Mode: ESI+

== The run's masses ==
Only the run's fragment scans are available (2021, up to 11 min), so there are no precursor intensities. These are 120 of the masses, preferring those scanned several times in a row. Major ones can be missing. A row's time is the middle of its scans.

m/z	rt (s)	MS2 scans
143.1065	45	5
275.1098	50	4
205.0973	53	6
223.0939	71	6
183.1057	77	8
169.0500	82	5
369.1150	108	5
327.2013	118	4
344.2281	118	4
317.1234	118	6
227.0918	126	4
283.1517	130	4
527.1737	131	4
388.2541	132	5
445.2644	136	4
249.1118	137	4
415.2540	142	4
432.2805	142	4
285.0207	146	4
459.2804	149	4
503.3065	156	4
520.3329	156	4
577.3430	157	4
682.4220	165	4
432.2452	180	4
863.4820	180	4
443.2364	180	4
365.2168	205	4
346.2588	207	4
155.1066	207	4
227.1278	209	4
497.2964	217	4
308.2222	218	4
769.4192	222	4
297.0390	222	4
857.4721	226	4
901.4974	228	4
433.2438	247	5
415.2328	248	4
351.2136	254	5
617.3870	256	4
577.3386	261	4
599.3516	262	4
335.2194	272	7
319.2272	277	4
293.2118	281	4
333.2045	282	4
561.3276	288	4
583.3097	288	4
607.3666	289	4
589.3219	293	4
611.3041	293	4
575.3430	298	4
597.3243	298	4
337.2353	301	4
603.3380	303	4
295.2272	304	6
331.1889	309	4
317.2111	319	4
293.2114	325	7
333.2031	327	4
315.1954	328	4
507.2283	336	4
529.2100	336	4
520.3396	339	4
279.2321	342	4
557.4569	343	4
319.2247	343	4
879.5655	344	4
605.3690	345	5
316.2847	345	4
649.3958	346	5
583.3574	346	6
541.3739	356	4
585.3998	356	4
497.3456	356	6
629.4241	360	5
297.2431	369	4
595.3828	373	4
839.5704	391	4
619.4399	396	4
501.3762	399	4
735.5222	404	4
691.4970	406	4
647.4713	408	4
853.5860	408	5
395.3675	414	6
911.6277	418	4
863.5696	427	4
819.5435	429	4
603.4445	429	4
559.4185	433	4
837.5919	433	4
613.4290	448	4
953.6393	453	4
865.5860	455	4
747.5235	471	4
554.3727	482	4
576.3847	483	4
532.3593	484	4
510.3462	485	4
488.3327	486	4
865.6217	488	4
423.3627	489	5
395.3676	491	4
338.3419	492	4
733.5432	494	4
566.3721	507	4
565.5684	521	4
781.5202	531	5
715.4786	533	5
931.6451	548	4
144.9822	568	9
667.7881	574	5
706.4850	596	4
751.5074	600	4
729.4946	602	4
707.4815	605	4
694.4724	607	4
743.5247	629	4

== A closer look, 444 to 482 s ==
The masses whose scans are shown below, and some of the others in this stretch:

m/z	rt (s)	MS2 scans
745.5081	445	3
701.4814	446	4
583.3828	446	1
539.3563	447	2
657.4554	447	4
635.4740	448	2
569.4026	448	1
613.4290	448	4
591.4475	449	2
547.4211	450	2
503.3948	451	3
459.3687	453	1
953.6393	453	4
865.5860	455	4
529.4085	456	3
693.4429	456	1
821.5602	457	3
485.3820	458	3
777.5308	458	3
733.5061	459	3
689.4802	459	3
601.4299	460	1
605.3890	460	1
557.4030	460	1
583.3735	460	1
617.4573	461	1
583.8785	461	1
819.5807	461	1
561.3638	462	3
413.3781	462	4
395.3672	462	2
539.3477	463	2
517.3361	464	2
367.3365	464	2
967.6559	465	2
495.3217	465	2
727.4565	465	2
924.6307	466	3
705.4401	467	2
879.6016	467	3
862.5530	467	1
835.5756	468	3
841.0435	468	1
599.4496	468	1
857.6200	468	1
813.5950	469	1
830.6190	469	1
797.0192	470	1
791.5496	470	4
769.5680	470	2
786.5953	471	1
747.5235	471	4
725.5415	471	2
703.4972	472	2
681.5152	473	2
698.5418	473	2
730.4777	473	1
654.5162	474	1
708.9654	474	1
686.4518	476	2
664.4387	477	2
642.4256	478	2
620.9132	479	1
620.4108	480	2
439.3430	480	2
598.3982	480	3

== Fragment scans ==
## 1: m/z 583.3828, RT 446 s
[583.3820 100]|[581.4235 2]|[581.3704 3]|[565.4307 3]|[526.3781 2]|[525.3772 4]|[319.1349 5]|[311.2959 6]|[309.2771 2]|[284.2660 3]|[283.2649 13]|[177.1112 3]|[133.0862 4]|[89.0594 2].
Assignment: Fragments with one fitting formula: 133.0862 C6H13O3+, 89.0594 C4H9O2+. Possible markers: 133.0862 (polyethylene glycol unit), 89.0594 (polyethylene glycol unit).

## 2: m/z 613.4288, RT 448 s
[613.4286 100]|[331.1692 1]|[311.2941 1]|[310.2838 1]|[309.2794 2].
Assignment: C32H62NaO9+; most likely C32H62O9 as [M+Na]+. No structure assigned. (p = 0.91). Class: Fatty Acyls.
Assigned peaks:
309.2794 C20H37O2+
311.2941 C20H39O2+
613.4286 precursor
Possible structures for C32H62O9 [M+Na]+ (probability):
CCCCCCCCC=CCCCCCCCC(=O)OCCOCCOCCOCCOCCOCCOCCO (in silico), p=0.20
something else, p=0.80

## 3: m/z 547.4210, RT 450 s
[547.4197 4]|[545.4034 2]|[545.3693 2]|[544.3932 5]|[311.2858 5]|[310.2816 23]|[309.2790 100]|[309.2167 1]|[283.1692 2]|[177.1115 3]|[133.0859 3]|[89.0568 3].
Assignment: [M+H]+ of C30H58O8; a weak lead is CCCCCCCCC=CCCCCCCCC(=O)OCCOCCOCCOCCOCCOCCO or something close to it. (p = 0.54). Class: Fatty Acyls.
Assigned peaks:
309.2790 C20H37O2+
547.4197 precursor

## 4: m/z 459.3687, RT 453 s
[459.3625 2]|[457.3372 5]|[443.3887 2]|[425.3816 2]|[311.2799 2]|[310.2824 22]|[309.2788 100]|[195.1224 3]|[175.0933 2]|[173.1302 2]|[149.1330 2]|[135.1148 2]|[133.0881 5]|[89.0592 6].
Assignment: C26H51O6+; most likely C26H50O6 as [M+H]+. No structure assigned. (p = 0.82). Class: Fatty Acyls.
Assigned peaks:
309.2788 C20H37O2+ (loss of C6H14O4)
459.3625 precursor

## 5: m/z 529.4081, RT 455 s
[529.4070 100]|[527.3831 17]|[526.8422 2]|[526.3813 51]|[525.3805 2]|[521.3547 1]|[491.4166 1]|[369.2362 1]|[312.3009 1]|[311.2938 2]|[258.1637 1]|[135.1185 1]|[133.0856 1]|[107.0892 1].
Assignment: Best ion formula, uncertain: C30H57O7+. Another ion of the same compound would help confirm this.

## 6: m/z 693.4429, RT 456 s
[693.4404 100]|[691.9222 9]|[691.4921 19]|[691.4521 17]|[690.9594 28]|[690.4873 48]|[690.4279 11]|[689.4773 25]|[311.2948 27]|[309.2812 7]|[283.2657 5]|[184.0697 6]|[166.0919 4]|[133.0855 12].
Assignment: Fragments with one fitting formula: 133.0855 C6H13O3+. Possible markers: 133.0855 (polyethylene glycol unit).

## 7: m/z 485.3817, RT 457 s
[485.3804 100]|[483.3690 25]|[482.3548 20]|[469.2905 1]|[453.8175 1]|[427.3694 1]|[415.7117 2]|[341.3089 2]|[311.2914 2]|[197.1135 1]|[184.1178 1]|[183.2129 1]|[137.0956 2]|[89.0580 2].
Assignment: Best ion formula, uncertain: C26H54NaO6+. A better scan would help confirm this.

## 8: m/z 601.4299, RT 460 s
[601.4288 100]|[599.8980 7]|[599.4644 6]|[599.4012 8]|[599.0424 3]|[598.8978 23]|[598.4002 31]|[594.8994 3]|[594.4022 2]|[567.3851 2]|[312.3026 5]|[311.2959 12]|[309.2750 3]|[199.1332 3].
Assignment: Not annotated.

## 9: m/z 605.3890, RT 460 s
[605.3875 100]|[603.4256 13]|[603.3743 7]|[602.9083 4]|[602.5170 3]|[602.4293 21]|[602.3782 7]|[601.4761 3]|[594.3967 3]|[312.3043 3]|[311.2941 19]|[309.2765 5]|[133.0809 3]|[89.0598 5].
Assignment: Fragments with one fitting formula: 89.0598 C4H9O2+. Possible markers: 89.0598 (polyethylene glycol unit).

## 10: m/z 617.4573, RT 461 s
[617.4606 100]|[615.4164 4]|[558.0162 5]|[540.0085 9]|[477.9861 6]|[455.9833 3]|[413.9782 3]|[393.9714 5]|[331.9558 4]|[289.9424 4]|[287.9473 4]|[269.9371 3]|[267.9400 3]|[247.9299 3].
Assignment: Best ion formula, uncertain: C32H66NaO9+. Another ion of the same compound would help confirm this.

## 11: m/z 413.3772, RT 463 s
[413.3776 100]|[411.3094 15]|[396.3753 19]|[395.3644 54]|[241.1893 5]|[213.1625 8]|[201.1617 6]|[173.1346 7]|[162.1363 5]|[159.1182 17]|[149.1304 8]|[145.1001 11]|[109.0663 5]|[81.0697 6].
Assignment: The ion is C29H49O+.

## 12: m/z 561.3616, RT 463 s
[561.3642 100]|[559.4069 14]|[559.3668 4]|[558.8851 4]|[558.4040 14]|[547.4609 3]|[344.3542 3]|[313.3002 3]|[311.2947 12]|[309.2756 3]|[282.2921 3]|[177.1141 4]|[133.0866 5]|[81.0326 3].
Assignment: Not annotated.

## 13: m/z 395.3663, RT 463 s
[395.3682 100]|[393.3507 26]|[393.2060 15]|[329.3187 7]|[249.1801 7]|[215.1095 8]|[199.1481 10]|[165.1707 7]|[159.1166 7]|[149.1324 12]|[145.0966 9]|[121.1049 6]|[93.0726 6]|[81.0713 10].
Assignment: Best ion formula, uncertain: C29H47+. A better scan would help confirm this.

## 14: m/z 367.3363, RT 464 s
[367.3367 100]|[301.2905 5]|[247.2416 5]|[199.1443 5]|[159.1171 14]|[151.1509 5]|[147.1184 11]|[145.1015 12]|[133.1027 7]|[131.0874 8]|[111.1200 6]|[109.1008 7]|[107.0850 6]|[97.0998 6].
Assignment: The ion is C27H43+.

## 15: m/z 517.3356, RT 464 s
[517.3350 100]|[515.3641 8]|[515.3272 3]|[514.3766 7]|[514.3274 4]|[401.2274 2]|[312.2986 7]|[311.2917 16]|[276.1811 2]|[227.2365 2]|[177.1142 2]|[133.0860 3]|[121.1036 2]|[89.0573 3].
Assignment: Best ion formula, uncertain: C27H49O9+. A better scan would help confirm this.

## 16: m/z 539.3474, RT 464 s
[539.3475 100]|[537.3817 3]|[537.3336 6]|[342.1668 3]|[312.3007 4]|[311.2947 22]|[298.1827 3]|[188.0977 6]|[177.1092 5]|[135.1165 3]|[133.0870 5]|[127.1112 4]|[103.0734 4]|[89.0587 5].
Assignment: Fragments with one fitting formula: 135.1165 C10H15+.

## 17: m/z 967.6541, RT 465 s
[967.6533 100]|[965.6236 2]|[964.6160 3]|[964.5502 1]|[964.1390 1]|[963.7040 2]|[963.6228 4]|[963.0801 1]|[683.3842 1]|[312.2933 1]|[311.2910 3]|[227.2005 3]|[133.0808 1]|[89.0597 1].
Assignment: Best ion formula, uncertain: C48H96NaO17+. Another ion of the same compound would help confirm this.

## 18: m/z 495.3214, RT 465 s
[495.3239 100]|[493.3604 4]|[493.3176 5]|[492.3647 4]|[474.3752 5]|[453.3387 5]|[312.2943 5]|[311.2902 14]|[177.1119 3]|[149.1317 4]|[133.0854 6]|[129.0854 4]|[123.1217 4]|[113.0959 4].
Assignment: Fragments with one fitting formula: 149.1317 C11H17+, 113.0959 C7H13O+.

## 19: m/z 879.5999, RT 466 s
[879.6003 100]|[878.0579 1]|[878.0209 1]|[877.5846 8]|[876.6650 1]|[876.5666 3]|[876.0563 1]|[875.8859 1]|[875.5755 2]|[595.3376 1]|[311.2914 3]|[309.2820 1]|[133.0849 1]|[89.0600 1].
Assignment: Best ion formula, uncertain: C44H88NaO15+. Another ion of the same compound would help confirm this.

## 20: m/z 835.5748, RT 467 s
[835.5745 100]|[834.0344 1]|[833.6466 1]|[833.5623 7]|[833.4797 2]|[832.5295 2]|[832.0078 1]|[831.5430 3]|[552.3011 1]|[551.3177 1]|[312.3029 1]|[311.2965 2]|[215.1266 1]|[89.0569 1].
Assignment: Best ion formula, uncertain: C42H84NaO14+. Another ion of the same compound would help confirm this.

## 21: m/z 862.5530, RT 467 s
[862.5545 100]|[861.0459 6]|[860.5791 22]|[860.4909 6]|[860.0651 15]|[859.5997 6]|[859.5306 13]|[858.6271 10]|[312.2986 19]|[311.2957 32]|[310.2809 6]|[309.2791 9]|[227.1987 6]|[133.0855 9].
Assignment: Fragments with one fitting formula: 133.0855 C6H13O3+. Possible markers: 133.0855 (polyethylene glycol unit).

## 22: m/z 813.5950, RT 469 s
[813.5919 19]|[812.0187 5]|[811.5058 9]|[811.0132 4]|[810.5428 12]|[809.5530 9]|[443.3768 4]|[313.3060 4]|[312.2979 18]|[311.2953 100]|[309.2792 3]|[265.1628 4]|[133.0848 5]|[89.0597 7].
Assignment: [M+H]+ of C42H84O14; a weak lead is CCCCCCCCCCCCCCCCCC(=O)OCCOCCOCCOCCOCCOCCOCCOCCOCCOCCOCCOCCO or something close to it. A better scan would help confirm this. (p = 0.54).
Assigned peaks:
89.0597 C4H9O2+
133.0848 C6H13O3+
311.2953 C20H39O2+
813.5919 precursor

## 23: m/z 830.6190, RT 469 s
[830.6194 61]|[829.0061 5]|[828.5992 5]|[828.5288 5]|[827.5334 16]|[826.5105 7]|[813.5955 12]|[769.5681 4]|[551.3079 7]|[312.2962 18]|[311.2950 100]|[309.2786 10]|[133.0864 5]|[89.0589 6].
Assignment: Appears at about the same time as scan 22, and the two masses fit one molecule, C42H84O14, as [M+H]+ there and [M+NH4]+ here. That would make the ion C42H88NO14+.
Assigned peaks:
89.0589 C4H9O2+
133.0864 C6H13O3+
309.2786 C20H37O2+
311.2950 C20H39O2+
769.5681 C40H81O13+ (loss of C2H7NO)
813.5955 C42H85O14+ (loss of NH3)
830.6194 precursor
Possible structures for C42H84O14 [M+NH4]+ (probability):
CCCCCCCCCCCCCCCCCC(=O)OCCOCCOCCOCCOCCOCCOCCOCCOCCOCCOCCOCCO, p=0.53
CCCCCCCCC(CCCCCCCC)C(=O)OCCOCCOCCOCCOCCOCCOCCOCCOCCOCCOCCOCCO, p=0.05
something else, p=0.42

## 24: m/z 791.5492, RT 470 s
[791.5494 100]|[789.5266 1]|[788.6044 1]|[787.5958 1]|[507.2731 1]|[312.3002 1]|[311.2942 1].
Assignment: Best ion formula, uncertain: C40H80NaO13+. Another ion of the same compound would help confirm this.

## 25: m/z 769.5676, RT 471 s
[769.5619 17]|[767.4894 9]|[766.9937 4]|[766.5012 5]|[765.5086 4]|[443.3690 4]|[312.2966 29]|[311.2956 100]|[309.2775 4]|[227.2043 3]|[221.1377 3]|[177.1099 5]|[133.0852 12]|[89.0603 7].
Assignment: The ion is C40H81O13+. A better scan would help confirm this.

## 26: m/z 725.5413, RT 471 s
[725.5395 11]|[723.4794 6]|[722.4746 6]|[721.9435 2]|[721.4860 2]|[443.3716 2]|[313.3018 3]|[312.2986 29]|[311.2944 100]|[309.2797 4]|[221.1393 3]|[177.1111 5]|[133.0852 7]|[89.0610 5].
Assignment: Best ion formula, uncertain: C38H77O12+. Another ion of the same compound would help confirm this. (p = 0.78).
Assigned peaks:
133.0852 C6H13O3+
177.1111 C8H17O4+
311.2944 C20H39O2+
725.5395 precursor

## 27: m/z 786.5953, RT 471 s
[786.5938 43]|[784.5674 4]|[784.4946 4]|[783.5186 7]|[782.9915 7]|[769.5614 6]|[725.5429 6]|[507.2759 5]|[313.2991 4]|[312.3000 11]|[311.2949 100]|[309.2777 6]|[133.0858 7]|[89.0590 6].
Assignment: Best ion formula, uncertain: C40H84NO13+. Another ion of the same compound would help confirm this. (p = 0.60).
Assigned peaks:
89.0590 C4H9O2+
133.0858 C6H13O3+
309.2777 C20H37O2+
311.2949 C20H39O2+
725.5429 C38H77O12+ (loss of C2H7NO)
786.5938 precursor

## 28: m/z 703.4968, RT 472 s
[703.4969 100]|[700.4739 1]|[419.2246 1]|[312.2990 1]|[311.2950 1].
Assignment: C36H72NaO11+; most likely C36H72O11 as [M+Na]+. No structure assigned. A better scan would help confirm this. (p = 0.78).
Assigned peaks:
311.2950 C20H39O2+
419.2246 C18H36NaO9+
703.4969 precursor
Possible structures for C36H72O11 [M+Na]+ (probability):
CCCCCCCCCCCCCCCCCC(=O)OCCOCCOCCOCCOCCOCCOCCOCCOCCO, p=0.36
something else, p=0.64

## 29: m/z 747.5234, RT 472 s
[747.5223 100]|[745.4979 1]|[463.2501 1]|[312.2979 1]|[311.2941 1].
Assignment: Best ion formula, uncertain: C38H76NaO12+. A better scan would help confirm this.

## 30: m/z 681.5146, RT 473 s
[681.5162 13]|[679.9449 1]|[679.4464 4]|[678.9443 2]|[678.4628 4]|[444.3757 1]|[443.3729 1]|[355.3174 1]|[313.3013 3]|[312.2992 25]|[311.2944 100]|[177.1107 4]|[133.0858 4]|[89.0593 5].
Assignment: Comes out with scan 28, and together they fit one molecule, C36H72O11, as [M+Na]+ there and [M+H]+ here. That would make the ion C36H73O11+.
Assigned peaks:
89.0593 C4H9O2+
133.0858 C6H13O3+
311.2944 C20H39O2+
681.5162 precursor
Possible structures for C36H72O11 [M+H]+ (probability):
CCCCCCCCCCCCCCCCCC(=O)OCCOCCOCCOCCOCCOCCOCCOCCOCCO, p=0.28
something else, p=0.72

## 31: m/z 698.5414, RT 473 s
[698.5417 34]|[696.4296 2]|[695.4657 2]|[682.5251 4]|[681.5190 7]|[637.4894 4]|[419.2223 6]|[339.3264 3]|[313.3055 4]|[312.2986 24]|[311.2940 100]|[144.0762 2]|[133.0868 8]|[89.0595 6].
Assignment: Elutes with scan 28, and together they fit one molecule, C36H72O11, as [M+Na]+ there and [M+NH4]+ here. The ion is then C36H76NO11+.
Assigned peaks:
89.0595 C4H9O2+
311.2940 C20H39O2+
698.5417 precursor

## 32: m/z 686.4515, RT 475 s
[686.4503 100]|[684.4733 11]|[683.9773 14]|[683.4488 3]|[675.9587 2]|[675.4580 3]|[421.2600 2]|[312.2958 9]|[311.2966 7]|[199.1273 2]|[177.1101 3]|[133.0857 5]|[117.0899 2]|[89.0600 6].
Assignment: Fragments with one fitting formula: 133.0857 C6H13O3+, 89.0600 C4H9O2+. Possible markers: 133.0857 (polyethylene glycol unit), 89.0600 (polyethylene glycol unit).

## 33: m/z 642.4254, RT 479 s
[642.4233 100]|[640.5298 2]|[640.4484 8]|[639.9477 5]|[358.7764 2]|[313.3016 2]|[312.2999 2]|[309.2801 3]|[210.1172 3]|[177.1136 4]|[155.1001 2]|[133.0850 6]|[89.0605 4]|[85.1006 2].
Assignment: Fragments with one fitting formula: 85.1006 C6H13+.

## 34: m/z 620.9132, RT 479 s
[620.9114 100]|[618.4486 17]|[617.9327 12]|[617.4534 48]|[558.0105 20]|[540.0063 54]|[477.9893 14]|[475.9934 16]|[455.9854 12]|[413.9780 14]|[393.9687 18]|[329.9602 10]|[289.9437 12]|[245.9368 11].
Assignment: Reads as inorganic or metal-containing ion. (p = 0.80)

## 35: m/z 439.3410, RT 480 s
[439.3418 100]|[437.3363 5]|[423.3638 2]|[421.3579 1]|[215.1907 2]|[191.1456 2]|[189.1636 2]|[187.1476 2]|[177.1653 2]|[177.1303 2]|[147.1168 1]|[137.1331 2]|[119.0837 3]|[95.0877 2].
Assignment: Fragments with one fitting formula: 147.1168 C11H15+.

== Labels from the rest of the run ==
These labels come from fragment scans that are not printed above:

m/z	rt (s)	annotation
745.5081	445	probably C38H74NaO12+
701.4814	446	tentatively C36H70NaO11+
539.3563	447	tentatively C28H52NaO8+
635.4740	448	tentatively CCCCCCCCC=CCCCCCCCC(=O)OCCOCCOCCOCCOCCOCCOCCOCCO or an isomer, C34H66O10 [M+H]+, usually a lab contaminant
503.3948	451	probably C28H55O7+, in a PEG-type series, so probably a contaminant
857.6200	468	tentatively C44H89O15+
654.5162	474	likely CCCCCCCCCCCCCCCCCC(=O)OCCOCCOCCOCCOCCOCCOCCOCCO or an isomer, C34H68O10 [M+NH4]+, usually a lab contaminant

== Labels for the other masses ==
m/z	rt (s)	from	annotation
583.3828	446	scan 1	unassigned
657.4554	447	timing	probably [M+Na]+ of the molecule that gives 635.4740 (C34H66O10), usually a lab contaminant
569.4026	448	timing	probably [M+Na]+ of the molecule that gives 547.4211 (tentatively CCCCCCCCC=CCCCCCCCC(=O)OCCOCCOCCOCCOCCOCCO or an isomer), usually a lab contaminant
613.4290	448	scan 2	probably C32H62O9 [M+Na]+
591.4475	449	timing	probably [M+H]+ of the molecule that gives 613.4290 (C32H62O9)
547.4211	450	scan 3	tentatively CCCCCCCCC=CCCCCCCCC(=O)OCCOCCOCCOCCOCCOCCO or an isomer, C30H58O8 [M+H]+, usually a lab contaminant
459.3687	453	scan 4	probably C26H50O6 [M+H]+, in a PEG-type series, so probably a contaminant
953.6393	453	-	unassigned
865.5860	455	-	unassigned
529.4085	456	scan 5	tentatively C30H57O7+
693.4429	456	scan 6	unassigned
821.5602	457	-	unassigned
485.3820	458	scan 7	tentatively C26H54NaO6+
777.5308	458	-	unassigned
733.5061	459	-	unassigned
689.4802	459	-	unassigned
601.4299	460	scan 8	unassigned
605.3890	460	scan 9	unassigned
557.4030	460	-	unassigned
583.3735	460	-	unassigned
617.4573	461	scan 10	tentatively C32H66NaO9+
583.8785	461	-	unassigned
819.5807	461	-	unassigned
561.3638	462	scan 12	unassigned
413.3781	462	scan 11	probably C29H49O+
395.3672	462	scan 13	tentatively C29H47+
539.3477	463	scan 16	unassigned
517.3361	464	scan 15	tentatively C27H49O9+
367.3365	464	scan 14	probably C27H43+
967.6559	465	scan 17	tentatively C48H96NaO17+
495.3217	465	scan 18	unassigned
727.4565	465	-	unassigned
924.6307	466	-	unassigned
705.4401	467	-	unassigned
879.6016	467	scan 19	tentatively C44H88NaO15+
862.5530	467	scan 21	unassigned
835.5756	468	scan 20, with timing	probably [M+Na]+ of the molecule that gives 813.5950 (C42H84O14), usually a lab contaminant
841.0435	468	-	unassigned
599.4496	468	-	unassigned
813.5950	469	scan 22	tentatively CCCCCCCCCCCCCCCCCC(=O)OCCOCCOCCOCCOCCOCCOCCOCCOCCOCCOCCOCCO or an isomer, C42H84O14 [M+H]+, usually a lab contaminant
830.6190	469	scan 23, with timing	probably [M+NH4]+ of the molecule that gives 813.5950 (C42H84O14), usually a lab contaminant
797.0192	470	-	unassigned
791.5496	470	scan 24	tentatively C40H80NaO13+
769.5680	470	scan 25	probably C40H81O13+
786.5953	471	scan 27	tentatively C40H84NO13+
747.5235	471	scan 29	tentatively C38H76NaO12+
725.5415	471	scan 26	tentatively C38H77O12+
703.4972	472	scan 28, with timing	probably [M+Na]+ of the molecule that gives 681.5152 (C36H72O11)
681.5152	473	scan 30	probably C36H72O11 [M+H]+
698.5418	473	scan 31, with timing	probably [M+NH4]+ of the molecule that gives 681.5152 (C36H72O11)
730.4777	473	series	likely an ethoxylated polymer, one of a series with steps of C2H4O
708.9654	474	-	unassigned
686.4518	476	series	likely an ethoxylated polymer, one of a series with steps of C2H4O
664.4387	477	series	likely an ethoxylated polymer, one of a series with steps of C2H4O
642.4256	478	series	likely an ethoxylated polymer, one of a series with steps of C2H4O
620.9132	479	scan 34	probably an inorganic or metal-containing ion
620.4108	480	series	likely an ethoxylated polymer, one of a series with steps of C2H4O
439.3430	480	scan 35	unassigned
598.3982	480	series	likely an ethoxylated polymer, one of a series with steps of C2H4O

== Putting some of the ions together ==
- At 448 s, 2 masses probably come from one molecule, tentatively CCCCCCCCC=CCCCCCCCC(=O)OCCOCCOCCOCCOCCOCCOCCOCCO or an isomer (C34H66O10), usually a lab contaminant: 635.4740 [M+H]+ and 657.4554 [M+Na]+.
- At 448 s, 2 masses probably come from one molecule, C32H62O9: 613.4290 [M+Na]+ and 591.4475 [M+H]+.
- At 450 s, 2 masses probably come from one molecule, tentatively CCCCCCCCC=CCCCCCCCC(=O)OCCOCCOCCOCCOCCOCCO or an isomer (C30H58O8), usually a lab contaminant: 547.4211 [M+H]+ and 569.4026 [M+Na]+.
- At 469 s, 3 masses probably come from one molecule, tentatively CCCCCCCCCCCCCCCCCC(=O)OCCOCCOCCOCCOCCOCCOCCOCCOCCOCCOCCOCCO or an isomer (C42H84O14), usually a lab contaminant: 813.5950 [M+H]+, 835.5756 [M+Na]+ and 830.6190 [M+NH4]+.
- At 473 s, 3 masses probably come from one molecule, C36H72O11: 681.5152 [M+H]+, 703.4972 [M+Na]+ and 698.5418 [M+NH4]+.